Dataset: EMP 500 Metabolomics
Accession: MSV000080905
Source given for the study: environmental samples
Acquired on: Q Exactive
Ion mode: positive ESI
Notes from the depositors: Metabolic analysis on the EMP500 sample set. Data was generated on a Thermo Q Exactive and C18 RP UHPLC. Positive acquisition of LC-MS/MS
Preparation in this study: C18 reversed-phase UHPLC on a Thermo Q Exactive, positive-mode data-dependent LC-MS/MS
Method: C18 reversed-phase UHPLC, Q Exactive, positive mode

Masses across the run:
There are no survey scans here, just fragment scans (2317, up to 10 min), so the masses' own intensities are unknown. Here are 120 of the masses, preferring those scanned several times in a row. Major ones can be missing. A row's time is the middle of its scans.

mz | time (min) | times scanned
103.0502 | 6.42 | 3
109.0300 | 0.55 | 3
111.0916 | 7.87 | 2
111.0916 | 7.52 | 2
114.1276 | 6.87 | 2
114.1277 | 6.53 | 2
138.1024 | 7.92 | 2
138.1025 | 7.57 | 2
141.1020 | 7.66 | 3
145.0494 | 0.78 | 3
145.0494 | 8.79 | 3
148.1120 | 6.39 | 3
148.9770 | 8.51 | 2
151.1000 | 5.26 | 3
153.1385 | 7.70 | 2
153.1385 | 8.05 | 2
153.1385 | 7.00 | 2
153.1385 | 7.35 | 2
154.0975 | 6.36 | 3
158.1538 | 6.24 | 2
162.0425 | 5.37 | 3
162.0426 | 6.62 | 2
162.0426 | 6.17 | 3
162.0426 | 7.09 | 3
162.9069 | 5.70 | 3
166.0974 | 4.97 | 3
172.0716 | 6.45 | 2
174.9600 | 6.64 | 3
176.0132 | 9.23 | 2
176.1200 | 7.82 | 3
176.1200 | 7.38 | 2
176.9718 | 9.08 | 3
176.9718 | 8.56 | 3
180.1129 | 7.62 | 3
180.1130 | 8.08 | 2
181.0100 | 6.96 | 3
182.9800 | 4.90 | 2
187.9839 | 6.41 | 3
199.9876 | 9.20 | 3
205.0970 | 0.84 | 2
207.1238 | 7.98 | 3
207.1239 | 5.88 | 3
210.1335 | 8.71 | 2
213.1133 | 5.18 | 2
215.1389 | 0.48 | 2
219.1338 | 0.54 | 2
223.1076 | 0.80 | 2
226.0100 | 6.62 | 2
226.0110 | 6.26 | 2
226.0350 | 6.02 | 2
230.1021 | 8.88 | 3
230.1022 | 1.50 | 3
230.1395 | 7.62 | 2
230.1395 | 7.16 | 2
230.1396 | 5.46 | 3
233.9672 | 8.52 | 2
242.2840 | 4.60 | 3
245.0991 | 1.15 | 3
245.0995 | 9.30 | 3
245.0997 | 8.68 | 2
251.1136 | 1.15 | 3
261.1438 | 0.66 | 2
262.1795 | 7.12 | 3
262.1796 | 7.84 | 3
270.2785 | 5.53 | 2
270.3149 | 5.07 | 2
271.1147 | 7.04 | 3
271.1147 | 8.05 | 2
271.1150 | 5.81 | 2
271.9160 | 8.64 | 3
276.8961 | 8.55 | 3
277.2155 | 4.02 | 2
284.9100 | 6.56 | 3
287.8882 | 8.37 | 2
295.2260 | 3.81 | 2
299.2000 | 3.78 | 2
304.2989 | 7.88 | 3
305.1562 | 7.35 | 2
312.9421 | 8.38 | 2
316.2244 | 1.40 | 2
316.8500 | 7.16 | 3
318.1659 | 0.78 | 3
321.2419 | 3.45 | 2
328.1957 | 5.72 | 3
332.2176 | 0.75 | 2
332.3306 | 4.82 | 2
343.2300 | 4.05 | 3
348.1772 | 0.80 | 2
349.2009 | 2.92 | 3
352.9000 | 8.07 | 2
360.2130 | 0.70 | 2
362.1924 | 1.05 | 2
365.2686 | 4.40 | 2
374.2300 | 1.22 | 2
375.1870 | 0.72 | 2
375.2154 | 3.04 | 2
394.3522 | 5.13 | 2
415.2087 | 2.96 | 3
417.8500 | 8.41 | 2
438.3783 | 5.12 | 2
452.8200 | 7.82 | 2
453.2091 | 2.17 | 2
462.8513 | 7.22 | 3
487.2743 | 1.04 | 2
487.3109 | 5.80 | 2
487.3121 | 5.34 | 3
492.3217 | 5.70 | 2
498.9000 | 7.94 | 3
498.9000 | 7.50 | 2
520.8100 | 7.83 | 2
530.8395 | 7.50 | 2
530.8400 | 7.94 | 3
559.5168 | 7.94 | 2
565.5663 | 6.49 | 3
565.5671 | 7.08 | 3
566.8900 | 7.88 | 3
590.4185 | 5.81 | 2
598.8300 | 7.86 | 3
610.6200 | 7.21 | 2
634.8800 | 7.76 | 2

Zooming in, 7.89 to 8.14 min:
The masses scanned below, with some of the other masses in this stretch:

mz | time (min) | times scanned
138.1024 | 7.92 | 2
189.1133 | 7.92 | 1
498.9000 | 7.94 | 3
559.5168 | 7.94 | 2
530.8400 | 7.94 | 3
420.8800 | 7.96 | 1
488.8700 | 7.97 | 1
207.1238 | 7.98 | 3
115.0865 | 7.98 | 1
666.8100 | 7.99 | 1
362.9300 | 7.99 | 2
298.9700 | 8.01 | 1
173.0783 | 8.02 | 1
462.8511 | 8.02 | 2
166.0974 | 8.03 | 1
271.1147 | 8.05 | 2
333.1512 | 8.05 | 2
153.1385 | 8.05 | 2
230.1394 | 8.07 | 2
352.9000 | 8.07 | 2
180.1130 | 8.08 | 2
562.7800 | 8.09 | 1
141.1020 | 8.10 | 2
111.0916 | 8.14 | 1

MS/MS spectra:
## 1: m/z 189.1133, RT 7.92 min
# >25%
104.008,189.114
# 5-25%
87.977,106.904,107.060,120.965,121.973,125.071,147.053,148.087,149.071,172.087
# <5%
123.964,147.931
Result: Best ion formula, uncertain: C10H13N4+.

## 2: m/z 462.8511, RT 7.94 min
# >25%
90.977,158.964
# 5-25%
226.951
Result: Reads as salt cluster ion (C4H8O10Cl2Na6K+). (p = 0.87)

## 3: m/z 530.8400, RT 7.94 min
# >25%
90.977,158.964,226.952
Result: Reads as salt cluster ion (C5H9O12Cl2Na7K+). (p = 0.85)

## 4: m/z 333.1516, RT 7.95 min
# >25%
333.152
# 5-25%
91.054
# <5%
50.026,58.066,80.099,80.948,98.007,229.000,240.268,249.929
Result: Composition C13H26NaO8+; not identified further. This ion alone may not settle the call.

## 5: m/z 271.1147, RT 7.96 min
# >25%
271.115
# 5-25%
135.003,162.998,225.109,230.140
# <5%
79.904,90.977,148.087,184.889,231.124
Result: Likely inorganic or metal-containing ion. This scan alone may not settle the call. (p = 0.78)

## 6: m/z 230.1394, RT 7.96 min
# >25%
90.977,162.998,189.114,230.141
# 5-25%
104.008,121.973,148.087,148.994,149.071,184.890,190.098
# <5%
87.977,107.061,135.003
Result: Best ion formula, uncertain: C12H16N5+. This scan alone may not settle the call.

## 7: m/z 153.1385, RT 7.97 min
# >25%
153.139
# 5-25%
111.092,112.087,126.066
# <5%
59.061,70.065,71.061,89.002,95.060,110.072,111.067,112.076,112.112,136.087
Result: Best ion formula, uncertain: C9H17N2+.

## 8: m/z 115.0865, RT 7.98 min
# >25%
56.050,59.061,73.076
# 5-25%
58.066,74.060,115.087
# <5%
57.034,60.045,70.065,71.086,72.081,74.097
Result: Ion C5H11N2O+, likely [M+H]+ of C5H10N2O; structure open. (p = 0.89).
Assigned peaks:
56.050 = C3H6N+ (C2H5NO lost)
58.066 = C3H8N+ (C2H3NO lost)
59.061 = C2H7N2+ (C3H4O lost)
60.045 = C2H6NO+ (C3H5N lost)
70.065 = C4H8N+ (CH3NO lost)
73.076 = C3H9N2+ (C2H2O lost)
74.060 = C3H8NO+ (C2H3N lost)
115.087 = precursor
Possible structures for C5H10N2O [M+H]+ (probability):
10% N-(1-aminopropylidene)acetamide, CCC(N)=NC(C)=O
5% N-ethanimidoyl-N-methylacetamide, CC(=N)N(C)C(C)=O
85% not listed

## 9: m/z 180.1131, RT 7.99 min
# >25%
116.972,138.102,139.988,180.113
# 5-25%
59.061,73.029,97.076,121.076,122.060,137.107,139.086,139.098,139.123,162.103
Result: Ion C9H14N3O+, likely [M+H]+ of C9H13N3O; structure open. (p = 0.74).
Assigned peaks:
59.061 = C2H7N2+ (C7H7NO lost)
97.076 = C5H9N2+ (C4H5NO lost)
121.076 = C7H9N2+ (C2H5NO lost)
122.060 = C7H8NO+ (C2H6N2 lost)
137.107 = C8H13N2+ (HNCO lost)
138.102 = C7H12N3+ (C2H2O lost)
139.086 = C7H11N2O+ (C2H3N lost)
162.103 = C9H12N3+ (H2O lost)
180.113 = precursor

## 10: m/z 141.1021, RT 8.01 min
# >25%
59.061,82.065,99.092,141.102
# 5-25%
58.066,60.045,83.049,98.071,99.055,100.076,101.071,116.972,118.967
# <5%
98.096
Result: Ion C7H13N2O+, likely [M+H]+ of C7H12N2O; structure open. (p = 0.83).
Assigned peaks:
58.066 = C3H8N+ (C4H5NO lost)
59.061 = C2H7N2+ (C5H6O lost)
60.045 = C2H6NO+ (C5H7N lost)
82.065 = C5H8N+ (C2H5NO lost)
83.049 = C5H7O+ (C2H6N2 lost)
98.096 = C6H12N+ (HNCO lost)
99.055 = C4H7N2O+ (C3H6 lost)
99.092 = C5H11N2+ (C2H2O lost)
100.076 = C5H10NO+ (C2H3N lost)
101.071 = C4H9N2O+ (C3H4 lost)
141.102 = precursor

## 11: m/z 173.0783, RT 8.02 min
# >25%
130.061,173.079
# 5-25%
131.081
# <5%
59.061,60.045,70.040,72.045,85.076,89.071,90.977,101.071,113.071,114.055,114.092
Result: Best ion formula, uncertain: C6H14NaO4+. This spectrum alone may not be enough to confirm it.

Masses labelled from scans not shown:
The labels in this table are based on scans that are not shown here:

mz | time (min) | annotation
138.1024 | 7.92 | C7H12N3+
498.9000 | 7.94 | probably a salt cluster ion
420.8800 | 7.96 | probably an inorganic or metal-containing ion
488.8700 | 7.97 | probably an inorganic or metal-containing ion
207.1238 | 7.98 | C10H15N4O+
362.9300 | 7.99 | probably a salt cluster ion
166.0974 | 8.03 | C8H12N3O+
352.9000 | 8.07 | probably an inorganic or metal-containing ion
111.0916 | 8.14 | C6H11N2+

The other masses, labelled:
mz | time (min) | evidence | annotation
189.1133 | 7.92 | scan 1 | tentatively C10H13N4+
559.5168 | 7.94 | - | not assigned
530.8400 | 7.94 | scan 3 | probably a salt cluster ion
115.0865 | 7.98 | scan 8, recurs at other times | probably C5H10N2O [M+H]+ (perhaps background, or a peak's tail)
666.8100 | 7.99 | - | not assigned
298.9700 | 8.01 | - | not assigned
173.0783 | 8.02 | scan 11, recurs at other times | tentatively C6H14NaO4+ (perhaps background, or a peak's tail)
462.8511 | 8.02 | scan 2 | probably a salt cluster ion
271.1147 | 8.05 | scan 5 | probably an inorganic or metal-containing ion
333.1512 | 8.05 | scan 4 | probably C13H26NaO8+
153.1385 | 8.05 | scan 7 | tentatively C9H17N2+
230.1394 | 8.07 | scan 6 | tentatively C12H16N5+
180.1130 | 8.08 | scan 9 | probably C9H13N3O [M+H]+
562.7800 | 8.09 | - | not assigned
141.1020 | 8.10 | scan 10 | probably C7H12N2O [M+H]+